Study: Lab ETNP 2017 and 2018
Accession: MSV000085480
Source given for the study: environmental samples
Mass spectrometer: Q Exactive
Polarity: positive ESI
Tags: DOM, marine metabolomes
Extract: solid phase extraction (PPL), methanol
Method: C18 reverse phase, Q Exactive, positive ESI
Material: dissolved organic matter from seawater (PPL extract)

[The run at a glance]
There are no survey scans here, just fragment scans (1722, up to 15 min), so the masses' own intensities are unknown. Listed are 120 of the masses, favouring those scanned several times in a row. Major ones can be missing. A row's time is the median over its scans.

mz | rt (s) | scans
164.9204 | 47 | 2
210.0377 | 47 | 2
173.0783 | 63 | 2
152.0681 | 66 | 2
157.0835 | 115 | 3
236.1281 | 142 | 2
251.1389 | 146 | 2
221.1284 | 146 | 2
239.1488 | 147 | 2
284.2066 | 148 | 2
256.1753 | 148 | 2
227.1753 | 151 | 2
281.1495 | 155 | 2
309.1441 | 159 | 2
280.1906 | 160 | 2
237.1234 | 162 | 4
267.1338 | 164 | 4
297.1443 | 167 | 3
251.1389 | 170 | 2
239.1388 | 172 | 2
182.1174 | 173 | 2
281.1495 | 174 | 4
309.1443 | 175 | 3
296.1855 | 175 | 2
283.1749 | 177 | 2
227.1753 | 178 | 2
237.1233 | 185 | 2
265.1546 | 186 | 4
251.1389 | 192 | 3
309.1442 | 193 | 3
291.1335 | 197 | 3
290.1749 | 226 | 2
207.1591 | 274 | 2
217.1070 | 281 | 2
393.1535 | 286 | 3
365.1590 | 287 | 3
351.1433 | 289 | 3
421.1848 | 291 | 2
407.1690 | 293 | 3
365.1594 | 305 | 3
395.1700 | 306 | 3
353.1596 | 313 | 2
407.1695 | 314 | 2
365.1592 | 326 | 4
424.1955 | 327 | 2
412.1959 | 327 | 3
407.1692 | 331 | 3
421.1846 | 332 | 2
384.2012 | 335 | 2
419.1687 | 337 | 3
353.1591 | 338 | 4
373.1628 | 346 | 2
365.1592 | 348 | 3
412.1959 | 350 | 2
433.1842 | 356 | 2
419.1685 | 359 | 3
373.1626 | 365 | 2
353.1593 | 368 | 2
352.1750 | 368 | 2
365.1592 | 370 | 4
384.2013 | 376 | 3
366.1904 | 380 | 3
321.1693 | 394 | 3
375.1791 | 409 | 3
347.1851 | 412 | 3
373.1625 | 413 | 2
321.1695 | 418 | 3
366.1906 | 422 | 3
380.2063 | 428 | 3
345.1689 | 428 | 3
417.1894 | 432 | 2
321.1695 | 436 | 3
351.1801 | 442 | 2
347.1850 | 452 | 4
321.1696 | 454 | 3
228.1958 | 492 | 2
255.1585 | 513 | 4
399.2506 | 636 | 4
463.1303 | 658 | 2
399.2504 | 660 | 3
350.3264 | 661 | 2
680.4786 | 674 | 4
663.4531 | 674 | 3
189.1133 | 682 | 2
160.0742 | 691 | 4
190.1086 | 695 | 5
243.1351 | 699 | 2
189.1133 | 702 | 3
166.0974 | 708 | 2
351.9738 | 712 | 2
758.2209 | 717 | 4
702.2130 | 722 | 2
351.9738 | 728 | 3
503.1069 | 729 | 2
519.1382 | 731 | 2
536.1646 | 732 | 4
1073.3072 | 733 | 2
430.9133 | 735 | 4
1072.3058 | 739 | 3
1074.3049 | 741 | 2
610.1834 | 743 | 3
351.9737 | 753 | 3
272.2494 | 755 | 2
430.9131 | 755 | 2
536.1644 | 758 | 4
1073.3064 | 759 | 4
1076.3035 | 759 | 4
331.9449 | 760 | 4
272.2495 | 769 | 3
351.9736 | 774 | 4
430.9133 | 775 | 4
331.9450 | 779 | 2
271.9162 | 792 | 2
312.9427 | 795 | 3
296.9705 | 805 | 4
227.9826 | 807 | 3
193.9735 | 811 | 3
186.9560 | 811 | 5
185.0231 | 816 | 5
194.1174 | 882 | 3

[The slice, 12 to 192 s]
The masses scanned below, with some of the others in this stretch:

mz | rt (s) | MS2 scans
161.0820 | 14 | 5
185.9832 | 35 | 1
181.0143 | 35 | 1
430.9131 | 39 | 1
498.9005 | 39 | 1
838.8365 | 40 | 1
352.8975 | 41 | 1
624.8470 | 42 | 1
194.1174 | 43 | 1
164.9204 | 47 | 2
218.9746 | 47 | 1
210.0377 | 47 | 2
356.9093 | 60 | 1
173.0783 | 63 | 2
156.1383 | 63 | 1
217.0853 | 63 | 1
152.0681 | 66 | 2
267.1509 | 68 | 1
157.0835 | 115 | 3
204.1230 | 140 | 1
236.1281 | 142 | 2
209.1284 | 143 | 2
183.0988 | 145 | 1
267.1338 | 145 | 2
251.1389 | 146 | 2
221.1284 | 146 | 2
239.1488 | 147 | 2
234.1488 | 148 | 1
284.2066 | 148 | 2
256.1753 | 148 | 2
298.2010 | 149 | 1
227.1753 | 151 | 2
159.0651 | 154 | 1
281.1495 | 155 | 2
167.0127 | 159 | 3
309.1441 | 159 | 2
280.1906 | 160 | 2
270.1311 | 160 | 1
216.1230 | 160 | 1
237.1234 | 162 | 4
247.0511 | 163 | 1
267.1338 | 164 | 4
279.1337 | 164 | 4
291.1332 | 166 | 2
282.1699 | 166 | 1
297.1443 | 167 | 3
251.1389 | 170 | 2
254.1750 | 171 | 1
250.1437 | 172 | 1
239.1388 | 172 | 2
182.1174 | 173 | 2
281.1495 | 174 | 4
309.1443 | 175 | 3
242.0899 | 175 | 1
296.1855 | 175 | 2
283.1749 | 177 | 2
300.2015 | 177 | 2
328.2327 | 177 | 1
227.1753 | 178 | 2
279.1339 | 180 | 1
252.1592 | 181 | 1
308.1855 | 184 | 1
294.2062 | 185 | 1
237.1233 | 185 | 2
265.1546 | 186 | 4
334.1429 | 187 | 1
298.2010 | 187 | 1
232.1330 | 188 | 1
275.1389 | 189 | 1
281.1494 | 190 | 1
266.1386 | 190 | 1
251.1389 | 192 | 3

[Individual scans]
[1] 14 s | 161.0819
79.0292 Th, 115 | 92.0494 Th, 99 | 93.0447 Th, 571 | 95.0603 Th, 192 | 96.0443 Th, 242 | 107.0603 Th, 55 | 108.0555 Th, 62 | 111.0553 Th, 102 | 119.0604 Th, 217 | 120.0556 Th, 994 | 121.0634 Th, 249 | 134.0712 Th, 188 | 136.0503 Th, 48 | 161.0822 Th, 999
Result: Ion formula C8H9N4+; adduct and structure open. Estimated probability 1.00.
Assigned peaks:
  161.0822 C8H9N4+ precursor
  134.0712 C7H8N3+ (HCN lost)
  121.0634 C6H7N3+•
  120.0556 C6H6N3+ (C2H3N lost)
  119.0604 C7H7N2+ (CH2N2 lost)
  108.0555 C5H6N3+ (C3H3N lost)
  107.0603 C6H7N2+ (C2H2N2 lost)
  95.0603 C5H7N2+ (C3H2N2 lost)
  93.0447 C5H5N2+ (C3H4N2 lost)
  92.0494 C6H6N+ (C2H3N3 lost)
  79.0292 C4H3N2+ (C4H6N2 lost)

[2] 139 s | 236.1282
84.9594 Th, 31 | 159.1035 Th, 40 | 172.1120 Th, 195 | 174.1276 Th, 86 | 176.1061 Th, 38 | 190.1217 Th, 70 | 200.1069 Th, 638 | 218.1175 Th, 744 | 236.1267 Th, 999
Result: Ion C13H18NO3+, likely [M+H]+ of C13H17NO3; structure open. Estimated probability 0.91.
Assigned peaks:
  236.1267 C13H18NO3+ precursor
  218.1175 C13H16NO2+ (H2O lost)
  200.1069 C13H14NO+ (2 H2O lost)
  190.1217 C12H16NO+ (CH2O2 lost)
  176.1061 C11H14NO+ (C2H4O2 lost)
  174.1276 C12H16N+ (CH2O3 lost)
  172.1120 C12H14N+ (CH2O2 + H2O lost)
Ranked candidates for C13H17NO3 [M+H]+:
  Virosine B, O=C1C=C2CC3C(O)CC2(O1)C1CCCCN31, p=0.08
  O=C1C=C2CC(O)C3CC2(O1)C1CCCCN31, p=0.04
  something else, p=0.88

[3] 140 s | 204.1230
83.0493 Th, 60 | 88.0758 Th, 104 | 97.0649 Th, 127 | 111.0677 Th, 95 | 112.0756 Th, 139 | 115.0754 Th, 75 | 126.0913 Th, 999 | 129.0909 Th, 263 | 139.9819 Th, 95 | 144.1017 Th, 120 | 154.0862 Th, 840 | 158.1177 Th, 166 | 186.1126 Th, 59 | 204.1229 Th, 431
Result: Ion formula C9H18NO4+; adduct and structure open. Estimated probability 1.00.
Assigned peaks:
  204.1229 C9H18NO4+ precursor
  186.1126 C9H16NO3+ (H2O lost)
  158.1177 C8H16NO2+ (CH2O2 lost)
  154.0862 C8H12NO2+
  144.1017 C7H14NO2+ (C2H4O2 lost)
  129.0909 C7H13O2+ (C2H5NO2 lost)
  126.0913 C7H12NO+ (C2H6O3 lost)
  115.0754 C6H11O2+ (C3H7NO2 lost)
  112.0756 C6H10NO+ (C3H8O3 lost)
  97.0649 C6H9O+
  88.0758 C4H10NO+
  83.0493 C5H7O+

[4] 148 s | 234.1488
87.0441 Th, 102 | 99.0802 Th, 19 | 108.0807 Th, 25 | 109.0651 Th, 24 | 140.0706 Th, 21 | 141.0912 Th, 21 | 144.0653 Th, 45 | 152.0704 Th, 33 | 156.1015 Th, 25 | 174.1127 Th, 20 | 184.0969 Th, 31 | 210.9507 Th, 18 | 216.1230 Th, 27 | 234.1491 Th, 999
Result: Ion formula C14H20NO2+; adduct and structure open. Estimated probability 0.98.
Assigned peaks:
  234.1491 C14H20NO2+ precursor
  156.1015 C8H14NO2+ (C6H6 lost)
  152.0704 C8H10NO2+ (C6H10 lost)
  141.0912 C8H13O2+ (C6H7N lost)
  140.0706 C7H10NO2+ (C7H10 lost)
  109.0651 C7H9O+
  108.0807 C7H10N+
  99.0802 C6H11O+
  87.0441 C4H7O2+

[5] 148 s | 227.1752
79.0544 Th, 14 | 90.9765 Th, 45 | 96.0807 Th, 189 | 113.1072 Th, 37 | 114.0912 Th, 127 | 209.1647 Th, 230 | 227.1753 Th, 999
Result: Ion formula C12H23N2O2+; adduct and structure open. Estimated probability 0.99.
Assigned peaks:
  227.1753 C12H23N2O2+ precursor
  209.1647 C12H21N2O+ (H2O lost)
  114.0912 C6H12NO+
  113.1072 C6H13N2+
  96.0807 C6H10N+
  79.0544 C6H7+

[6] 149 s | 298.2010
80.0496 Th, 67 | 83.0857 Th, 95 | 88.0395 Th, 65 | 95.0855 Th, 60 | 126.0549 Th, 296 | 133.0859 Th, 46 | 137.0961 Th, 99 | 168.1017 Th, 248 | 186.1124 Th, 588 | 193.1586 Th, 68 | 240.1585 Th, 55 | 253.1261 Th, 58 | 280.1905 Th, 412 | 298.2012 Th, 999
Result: Ion formula C16H28NO4+; adduct and structure open. Estimated probability 0.99.
Assigned peaks:
  298.2012 C16H28NO4+ precursor
  280.1905 C16H26NO3+ (H2O lost)
  240.1585 C13H22NO3+ (C3H6O lost)
  193.1586 C13H21O+
  186.1124 C9H16NO3+
  168.1017 C9H14NO2+
  137.0961 C9H13O+
  126.0549 C6H8NO2+
  95.0855 C7H11+
  88.0395 C3H6NO2+
  83.0857 C6H11+
  80.0496 C5H6N+

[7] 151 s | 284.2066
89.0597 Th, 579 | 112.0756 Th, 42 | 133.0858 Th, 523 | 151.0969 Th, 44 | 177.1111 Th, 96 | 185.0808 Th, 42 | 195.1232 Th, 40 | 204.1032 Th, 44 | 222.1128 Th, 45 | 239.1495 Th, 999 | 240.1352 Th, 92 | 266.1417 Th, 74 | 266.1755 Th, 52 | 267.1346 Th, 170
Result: Ion C12H30NO6+, likely [M+NH4]+ of C12H26O6; structure open. Estimated probability 0.90.
Assigned peaks:
  239.1495 C10H23O6+ (C2H7N lost)
  195.1232 C8H19O5+ (C4H11NO lost)
  151.0969 C6H15O4+
  133.0858 C6H13O3+
  89.0597 C4H9O2+
Ranked candidates for C12H26O6 [M+NH4]+:
  3,6,9,12,15-Pentaoxaheptadecan-1-ol, CCOCCOCCOCCOCCOCCO, p=0.41
  something else, p=0.59

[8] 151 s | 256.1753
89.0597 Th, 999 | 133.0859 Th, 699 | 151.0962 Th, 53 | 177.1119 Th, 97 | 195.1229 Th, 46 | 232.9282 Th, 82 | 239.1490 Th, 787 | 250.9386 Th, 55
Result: pentaethylene glycol, OCCOCCOCCOCCOCCO; C10H22O6, [M+NH4]+. No standard was run. Estimated probability 0.90.
Assigned peaks:
  239.1490 C10H23O6+ (NH3 lost)
  195.1229 C8H19O5+ (piece *OCCOCCOCCOCCO)
  177.1119 C8H17O4+ (piece *CCOCCOCCOCCO)
  151.0962 C6H15O4+ (piece *OCCOCCOCCO)
  133.0859 C6H13O3+ (piece *CCOCCOCCO)
  89.0597 C4H9O2+ (piece *CCOCCO)
Ranked candidates for C10H22O6 [M+NH4]+:
  pentaethylene glycol, OCCOCCOCCOCCOCCO, p=0.90
  something else, p=0.10

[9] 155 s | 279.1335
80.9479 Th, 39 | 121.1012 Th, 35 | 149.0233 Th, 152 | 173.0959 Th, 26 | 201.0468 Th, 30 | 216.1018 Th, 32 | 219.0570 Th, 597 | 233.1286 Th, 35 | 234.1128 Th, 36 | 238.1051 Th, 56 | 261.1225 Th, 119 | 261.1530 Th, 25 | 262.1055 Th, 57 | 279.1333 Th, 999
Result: Ion formula C14H19N2O4+; adduct and structure open. This scan alone may not settle the call.

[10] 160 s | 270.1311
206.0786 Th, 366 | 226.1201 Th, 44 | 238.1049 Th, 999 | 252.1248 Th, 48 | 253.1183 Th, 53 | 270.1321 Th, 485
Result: Ion formula C11H21NNaO5+; adduct and structure open. This ion alone may not settle the call. Estimated probability 0.90.
Assigned peaks:
  270.1321 C11H21NNaO5+ precursor
  238.1049 C10H17NNaO4+ (CH4O lost)

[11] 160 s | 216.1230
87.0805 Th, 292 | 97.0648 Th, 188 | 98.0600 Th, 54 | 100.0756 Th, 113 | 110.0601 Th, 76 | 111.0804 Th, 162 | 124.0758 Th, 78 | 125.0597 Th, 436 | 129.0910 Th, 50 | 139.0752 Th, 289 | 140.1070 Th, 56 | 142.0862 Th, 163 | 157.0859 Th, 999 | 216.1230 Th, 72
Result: Ion formula C10H18NO4+; adduct and structure open. Estimated probability 1.00.
Assigned peaks:
  216.1230 C10H18NO4+ precursor
  157.0859 C8H13O3+ (C2H5NO lost)
  142.0862 C7H12NO2+ (C3H6O2 lost)
  140.1070 C8H14NO+ (C2H4O3 lost)
  139.0752 C8H11O2+ (C2H7NO2 lost)
  129.0910 C7H13O2+ (C3H5NO2 lost)
  125.0597 C7H9O2+ (C3H9NO2 lost)
  124.0758 C7H10NO+ (C3H8O3 lost)
  111.0804 C7H11O+
  110.0601 C6H8NO+
  100.0756 C5H10NO+
  98.0600 C5H8NO+
  97.0648 C6H9O+
  87.0805 C5H11O+

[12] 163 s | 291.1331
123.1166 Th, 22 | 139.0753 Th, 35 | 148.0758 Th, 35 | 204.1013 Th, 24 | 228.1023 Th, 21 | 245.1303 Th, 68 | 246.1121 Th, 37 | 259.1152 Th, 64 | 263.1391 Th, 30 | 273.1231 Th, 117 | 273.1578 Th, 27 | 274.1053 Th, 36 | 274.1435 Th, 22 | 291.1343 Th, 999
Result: Tentative composition C15H19N2O4+. This scan alone may not settle the call. Estimated probability 0.86.
Assigned peaks:
  291.1343 C15H19N2O4+ precursor
  273.1231 C15H17N2O3+ (H2O lost)
  263.1391 C14H19N2O3+ (CO lost)
  246.1121 C14H16NO3+ (CH3NO lost)
  228.1023 C14H14NO2+ (CH5NO2 lost)
  204.1013 C12H14NO2+ (C3H5NO2 lost)
  148.0758 C9H10NO+
  139.0753 C8H11O2+
  123.1166 C9H15+

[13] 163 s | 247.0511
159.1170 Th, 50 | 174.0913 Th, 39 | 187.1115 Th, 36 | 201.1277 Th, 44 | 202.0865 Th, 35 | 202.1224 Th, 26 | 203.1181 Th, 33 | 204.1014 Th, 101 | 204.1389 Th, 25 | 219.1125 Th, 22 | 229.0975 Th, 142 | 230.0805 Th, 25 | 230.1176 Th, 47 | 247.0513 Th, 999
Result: No annotation.

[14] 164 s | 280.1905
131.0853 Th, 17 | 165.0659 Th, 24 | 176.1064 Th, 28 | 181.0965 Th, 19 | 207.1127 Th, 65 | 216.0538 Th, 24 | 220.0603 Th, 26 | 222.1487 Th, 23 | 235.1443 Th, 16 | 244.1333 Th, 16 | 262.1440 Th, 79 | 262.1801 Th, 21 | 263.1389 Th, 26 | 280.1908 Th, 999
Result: Tentative composition C16H26NO3+. This scan alone may not settle the call.

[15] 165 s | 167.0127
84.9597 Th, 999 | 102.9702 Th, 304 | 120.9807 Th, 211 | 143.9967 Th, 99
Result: Reads as inorganic or metal-containing ion. Estimated probability 0.80.

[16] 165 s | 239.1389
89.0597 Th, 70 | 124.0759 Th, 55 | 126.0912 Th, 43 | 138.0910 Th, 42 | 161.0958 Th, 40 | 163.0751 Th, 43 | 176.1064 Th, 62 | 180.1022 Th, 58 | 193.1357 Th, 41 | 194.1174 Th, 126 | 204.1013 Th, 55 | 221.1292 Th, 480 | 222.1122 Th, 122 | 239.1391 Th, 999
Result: Ion formula C12H19N2O3+; adduct and structure open. Estimated probability 0.99.
Assigned peaks:
  239.1391 C12H19N2O3+ precursor
  222.1122 C12H16NO3+ (NH3 lost)
  221.1292 C12H17N2O2+ (H2O lost)
  204.1013 C12H14NO2+ (H2O + NH3 lost)
  194.1174 C11H16NO2+ (CH3NO lost)
  180.1022 C10H14NO2+ (C2H5NO lost)
  176.1064 C11H14NO+ (CH5NO2 lost)
  163.0751 C10H11O2+ (C2H8N2O lost)
  161.0958 C11H13O+ (CH6N2O2 lost)
  138.0910 C8H12NO+
  126.0912 C7H12NO+
  124.0759 C7H10NO+

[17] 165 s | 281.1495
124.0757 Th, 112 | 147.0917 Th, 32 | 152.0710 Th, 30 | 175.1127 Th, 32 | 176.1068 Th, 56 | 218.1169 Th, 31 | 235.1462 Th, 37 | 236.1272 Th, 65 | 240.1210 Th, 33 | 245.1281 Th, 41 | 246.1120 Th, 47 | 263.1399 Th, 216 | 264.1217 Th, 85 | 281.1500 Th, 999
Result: Tentative composition C14H21N2O4+. Estimated probability 0.89.
Assigned peaks:
  281.1500 C14H21N2O4+ precursor
  263.1399 C14H19N2O3+ (H2O lost)
  246.1120 C14H16NO3+ (H2O + NH3 lost)
  245.1281 C14H17N2O2+ (2 H2O lost)
  236.1272 C13H18NO3+ (CH3NO lost)
  218.1169 C13H16NO2+ (CH5NO2 lost)
  176.1068 C11H14NO+
  175.1127 C12H15O+
  152.0710 C8H10NO2+
  147.0917 C9H11N2+
  124.0757 C7H10NO+

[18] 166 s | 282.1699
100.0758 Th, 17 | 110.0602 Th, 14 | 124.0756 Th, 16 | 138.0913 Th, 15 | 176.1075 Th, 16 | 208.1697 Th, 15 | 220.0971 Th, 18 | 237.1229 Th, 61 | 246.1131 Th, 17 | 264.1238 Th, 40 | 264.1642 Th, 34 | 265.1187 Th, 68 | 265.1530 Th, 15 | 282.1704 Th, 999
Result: Ion C15H24NO4+, likely [M+H]+ of C15H23NO4; structure open.

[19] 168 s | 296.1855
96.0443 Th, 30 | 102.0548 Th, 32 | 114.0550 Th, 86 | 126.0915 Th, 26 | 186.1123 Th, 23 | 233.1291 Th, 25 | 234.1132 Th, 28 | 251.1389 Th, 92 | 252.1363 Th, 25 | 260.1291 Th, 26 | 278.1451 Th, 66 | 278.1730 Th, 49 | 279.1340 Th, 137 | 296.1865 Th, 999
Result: Tentative composition C16H26NO4+.

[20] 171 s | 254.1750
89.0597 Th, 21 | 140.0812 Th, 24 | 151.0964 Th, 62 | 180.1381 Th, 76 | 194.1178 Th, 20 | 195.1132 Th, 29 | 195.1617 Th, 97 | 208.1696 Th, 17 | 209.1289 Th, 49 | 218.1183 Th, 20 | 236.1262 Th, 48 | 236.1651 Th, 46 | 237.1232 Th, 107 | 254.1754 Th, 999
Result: Ion C14H24NO3+, likely [M+H]+ of C14H23NO3; structure open. Estimated probability 0.81.
Assigned peaks:
  254.1754 C14H24NO3+ precursor
  236.1651 C14H22NO2+ (H2O lost)
  208.1696 C13H22NO+ (CH2O2 lost)
  194.1178 C11H16NO2+ (C3H8O lost)
  180.1381 C11H18NO+ (C3H6O2 lost)

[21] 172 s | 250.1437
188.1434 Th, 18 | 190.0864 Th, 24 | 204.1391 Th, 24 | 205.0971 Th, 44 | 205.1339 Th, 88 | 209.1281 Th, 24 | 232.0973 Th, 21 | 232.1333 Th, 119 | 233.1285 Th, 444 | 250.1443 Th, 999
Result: Ion formula C14H20NO3+; adduct and structure open.

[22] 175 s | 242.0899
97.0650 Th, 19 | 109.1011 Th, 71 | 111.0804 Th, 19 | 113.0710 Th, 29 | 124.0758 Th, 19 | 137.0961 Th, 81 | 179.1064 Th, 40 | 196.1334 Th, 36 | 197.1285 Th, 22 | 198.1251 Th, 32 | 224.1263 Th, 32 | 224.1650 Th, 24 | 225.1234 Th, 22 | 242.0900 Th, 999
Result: Ion formula C11H13N3NaO2+; adduct and structure open. This ion alone may not settle the call. Estimated probability 0.96.
Assigned peaks:
  242.0900 C11H13N3NaO2+ precursor
  137.0961 C9H13O+
  124.0758 C7H10NO+
  113.0710 C5H9N2O+
  111.0804 C7H11O+
  109.1011 C8H13+
  97.0650 C6H9O+

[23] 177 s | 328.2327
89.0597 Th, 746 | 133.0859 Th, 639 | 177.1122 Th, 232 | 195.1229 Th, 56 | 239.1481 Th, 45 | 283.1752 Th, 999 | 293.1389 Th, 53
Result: Tentatively CCOCCOCCOCCOCCOCCOCCO (C14H30O7, [M+NH4]+). Estimated probability 0.63.
Assigned peaks:
  283.1752 C12H27O7+ (C2H7N lost)
  239.1481 C10H23O6+ (C4H11NO lost)
  195.1229 C8H19O5+
  177.1122 C8H17O4+
  133.0859 C6H13O3+
  89.0597 C4H9O2+
Ranked candidates for C14H30O7 [M+NH4]+:
  CCOCCOCCOCCOCCOCCOCCO, p=0.63
  something else, p=0.37

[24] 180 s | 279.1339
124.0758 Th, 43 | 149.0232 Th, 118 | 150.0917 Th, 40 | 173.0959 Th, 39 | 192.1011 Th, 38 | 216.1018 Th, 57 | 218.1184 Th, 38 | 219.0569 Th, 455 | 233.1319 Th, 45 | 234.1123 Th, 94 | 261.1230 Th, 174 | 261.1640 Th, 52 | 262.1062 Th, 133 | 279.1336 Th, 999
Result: Tentative composition C14H19N2O4+. This scan alone may not settle the call.

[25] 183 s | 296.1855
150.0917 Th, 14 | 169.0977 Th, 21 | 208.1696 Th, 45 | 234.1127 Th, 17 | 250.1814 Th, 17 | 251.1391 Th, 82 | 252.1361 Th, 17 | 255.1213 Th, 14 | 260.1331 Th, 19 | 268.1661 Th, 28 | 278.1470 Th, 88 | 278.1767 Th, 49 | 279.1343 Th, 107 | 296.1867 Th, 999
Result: Tentative composition C16H26NO4+.

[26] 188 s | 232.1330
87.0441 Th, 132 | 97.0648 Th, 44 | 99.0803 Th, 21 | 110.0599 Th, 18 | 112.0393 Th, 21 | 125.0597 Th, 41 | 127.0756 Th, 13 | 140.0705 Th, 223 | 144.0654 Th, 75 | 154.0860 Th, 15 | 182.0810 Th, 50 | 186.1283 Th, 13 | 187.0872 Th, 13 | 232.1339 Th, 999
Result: Ion C14H18NO2+, likely [M+H]+ of C14H17NO2; structure open. Estimated probability 0.84.
Assigned peaks:
  232.1339 C14H18NO2+ precursor
  186.1283 C13H16N+ (CH2O2 lost)
  154.0860 C8H12NO2+ (C6H6 lost)
  140.0705 C7H10NO2+ (C7H8 lost)
  127.0756 C7H11O2+
  125.0597 C7H9O2+
  112.0393 C5H6NO2+
  110.0599 C6H8NO+
  99.0803 C6H11O+
  97.0648 C6H9O+
  87.0441 C4H7O2+

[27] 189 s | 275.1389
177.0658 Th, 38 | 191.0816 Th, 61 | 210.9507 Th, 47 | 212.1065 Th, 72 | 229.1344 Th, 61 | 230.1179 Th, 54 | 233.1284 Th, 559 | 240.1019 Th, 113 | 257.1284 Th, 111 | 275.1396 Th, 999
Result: Ion formula C15H19N2O3+; adduct and structure open. Estimated probability 0.99.
Assigned peaks:
  275.1396 C15H19N2O3+ precursor
  257.1284 C15H17N2O2+ (H2O lost)
  240.1019 C15H14NO2+ (H2O + NH3 lost)
  233.1284 C13H17N2O2+ (C2H2O lost)
  230.1179 C14H16NO2+ (CH3NO lost)
  229.1344 C14H17N2O+ (CH2O2 lost)
  212.1065 C14H14NO+ (CH5NO2 lost)
  191.0816 C10H11N2O2+ (C5H8O lost)
  177.0658 C9H9N2O2+ (C6H10O lost)

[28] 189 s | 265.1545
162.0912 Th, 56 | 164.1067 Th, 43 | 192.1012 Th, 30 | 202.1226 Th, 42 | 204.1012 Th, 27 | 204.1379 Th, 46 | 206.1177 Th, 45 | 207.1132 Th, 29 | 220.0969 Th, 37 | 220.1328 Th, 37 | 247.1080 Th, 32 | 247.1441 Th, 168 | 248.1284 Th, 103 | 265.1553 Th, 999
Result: Ion formula C14H21N2O3+; adduct and structure open. Estimated probability 0.99.
Assigned peaks:
  265.1553 C14H21N2O3+ precursor
  248.1284 C14H18NO3+ (NH3 lost)
  247.1441 C14H19N2O2+ (H2O lost)
  220.1328 C13H18NO2+ (CH3NO lost)
  220.0969 C12H14NO3+ (C2H7N lost)
  207.1132 C11H15N2O2+ (C3H6O lost)
  206.1177 C12H16NO2+ (C2H5NO lost)
  204.1379 C13H18NO+ (CH3NO2 lost)
  204.1012 C12H14NO2+ (C2H7NO lost)
  202.1226 C13H16NO+ (CH5NO2 lost)
  192.1012 C11H14NO2+ (C3H7NO lost)
  164.1067 C10H14NO+
  162.0912 C10H12NO+

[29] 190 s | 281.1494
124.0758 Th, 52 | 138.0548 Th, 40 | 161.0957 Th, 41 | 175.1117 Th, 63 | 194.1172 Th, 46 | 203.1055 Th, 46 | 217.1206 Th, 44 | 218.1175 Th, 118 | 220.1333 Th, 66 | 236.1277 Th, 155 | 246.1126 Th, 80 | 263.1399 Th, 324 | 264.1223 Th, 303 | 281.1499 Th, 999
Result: Tentative composition C14H21N2O4+. Estimated probability 0.89.
Assigned peaks:
  281.1499 C14H21N2O4+ precursor
  264.1223 C14H18NO4+ (NH3 lost)
  263.1399 C14H19N2O3+ (H2O lost)
  246.1126 C14H16NO3+ (H2O + NH3 lost)
  236.1277 C13H18NO3+ (CH3NO lost)
  220.1333 C13H18NO2+ (CH3NO2 lost)
  218.1175 C13H16NO2+ (CH5NO2 lost)
  194.1172 C11H16NO2+ (C3H5NO2 lost)
  175.1117 C12H15O+
  161.0957 C11H13O+
  138.0548 C7H8NO2+
  124.0758 C7H10NO+

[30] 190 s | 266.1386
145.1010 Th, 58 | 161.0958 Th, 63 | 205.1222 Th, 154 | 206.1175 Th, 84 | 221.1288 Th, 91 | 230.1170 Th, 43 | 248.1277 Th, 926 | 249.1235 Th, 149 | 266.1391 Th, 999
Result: Ion formula C14H20NO4+; adduct and structure open. Estimated probability 1.00.
Assigned peaks:
  266.1391 C14H20NO4+ precursor
  248.1277 C14H18NO3+ (H2O lost)
  230.1170 C14H16NO2+ (2 H2O lost)
  206.1175 C12H16NO2+ (C2H4O2 lost)
  205.1222 C13H17O2+ (CH3NO2 lost)
  161.0958 C11H13O+
  145.1010 C11H13+

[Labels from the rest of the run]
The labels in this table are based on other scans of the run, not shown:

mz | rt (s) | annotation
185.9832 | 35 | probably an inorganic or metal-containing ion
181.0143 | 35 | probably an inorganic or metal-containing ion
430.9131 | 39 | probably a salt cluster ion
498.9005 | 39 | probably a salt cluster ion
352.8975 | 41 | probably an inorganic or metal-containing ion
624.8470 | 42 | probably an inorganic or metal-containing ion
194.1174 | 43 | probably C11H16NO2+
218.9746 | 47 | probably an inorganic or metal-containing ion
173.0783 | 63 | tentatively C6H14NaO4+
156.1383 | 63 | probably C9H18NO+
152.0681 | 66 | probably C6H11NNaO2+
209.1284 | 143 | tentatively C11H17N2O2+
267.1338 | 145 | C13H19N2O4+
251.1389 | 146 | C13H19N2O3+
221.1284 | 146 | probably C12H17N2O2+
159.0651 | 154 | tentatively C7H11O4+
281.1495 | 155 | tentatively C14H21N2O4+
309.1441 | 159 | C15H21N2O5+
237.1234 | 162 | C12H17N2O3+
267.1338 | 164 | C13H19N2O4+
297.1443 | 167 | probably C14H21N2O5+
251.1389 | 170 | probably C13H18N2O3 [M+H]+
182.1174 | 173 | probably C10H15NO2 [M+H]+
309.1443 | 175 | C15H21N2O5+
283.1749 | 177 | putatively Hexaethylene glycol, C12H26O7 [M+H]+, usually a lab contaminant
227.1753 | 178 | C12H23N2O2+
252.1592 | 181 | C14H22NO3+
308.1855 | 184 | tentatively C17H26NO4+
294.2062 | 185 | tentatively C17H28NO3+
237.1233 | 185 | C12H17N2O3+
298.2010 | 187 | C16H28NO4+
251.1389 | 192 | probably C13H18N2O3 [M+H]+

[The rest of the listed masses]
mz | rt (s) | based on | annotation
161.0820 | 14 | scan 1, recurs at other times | C8H9N4+ (perhaps background, or a peak's tail)
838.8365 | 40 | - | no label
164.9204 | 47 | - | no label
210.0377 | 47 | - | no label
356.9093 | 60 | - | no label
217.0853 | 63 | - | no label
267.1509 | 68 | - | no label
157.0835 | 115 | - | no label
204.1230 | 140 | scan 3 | C9H18NO4+
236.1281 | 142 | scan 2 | probably C13H17NO3 [M+H]+
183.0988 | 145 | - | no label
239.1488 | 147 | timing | probably [M+H]+ of the molecule that gives 256.1753 (pentaethylene glycol), usually a lab contaminant
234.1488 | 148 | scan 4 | C14H20NO2+
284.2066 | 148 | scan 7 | probably C12H26O6 [M+NH4]+
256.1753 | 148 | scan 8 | pentaethylene glycol, C10H22O6 [M+NH4]+, usually a lab contaminant
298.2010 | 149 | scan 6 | C16H28NO4+
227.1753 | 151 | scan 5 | C12H23N2O2+
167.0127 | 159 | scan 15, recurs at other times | probably an inorganic or metal-containing ion (perhaps background, or a peak's tail)
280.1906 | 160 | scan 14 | tentatively C16H26NO3+
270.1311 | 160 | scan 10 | probably C11H21NNaO5+
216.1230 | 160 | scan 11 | C10H18NO4+
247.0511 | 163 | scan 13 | no label
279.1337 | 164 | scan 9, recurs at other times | probably C14H19N2O4+ (perhaps background, or a peak's tail)
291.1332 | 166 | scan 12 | tentatively C15H19N2O4+
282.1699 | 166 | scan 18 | probably C15H23NO4 [M+H]+
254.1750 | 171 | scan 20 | probably C14H23NO3 [M+H]+
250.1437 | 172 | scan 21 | probably C14H20NO3+
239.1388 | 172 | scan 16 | C12H19N2O3+
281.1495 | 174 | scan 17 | tentatively C14H21N2O4+
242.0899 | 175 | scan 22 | probably C11H13N3NaO2+
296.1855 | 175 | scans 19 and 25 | tentatively C16H26NO4+
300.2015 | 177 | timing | probably [M+NH4]+ of the molecule that gives 283.1749 (putatively Hexaethylene glycol), usually a lab contaminant
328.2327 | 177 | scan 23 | tentatively CCOCCOCCOCCOCCOCCOCCO, C14H30O7 [M+NH4]+, usually a lab contaminant
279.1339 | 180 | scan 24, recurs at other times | tentatively C14H19N2O4+ (perhaps background, or a peak's tail)
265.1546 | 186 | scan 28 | C14H21N2O3+
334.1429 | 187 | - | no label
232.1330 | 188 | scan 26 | probably C14H17NO2 [M+H]+
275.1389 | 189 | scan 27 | C15H19N2O3+
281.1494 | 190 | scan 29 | tentatively C14H21N2O4+
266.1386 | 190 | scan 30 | C14H20NO4+

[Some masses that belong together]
- At 148 s, 2 masses probably come from one molecule, pentaethylene glycol (C10H22O6), usually a lab contaminant: 256.1753 [M+NH4]+ and 239.1488 [M+H]+.
- At 177 s, 2 masses probably come from one molecule, putatively Hexaethylene glycol (C12H26O7), usually a lab contaminant: 283.1749 [M+H]+ and 300.2015 [M+NH4]+.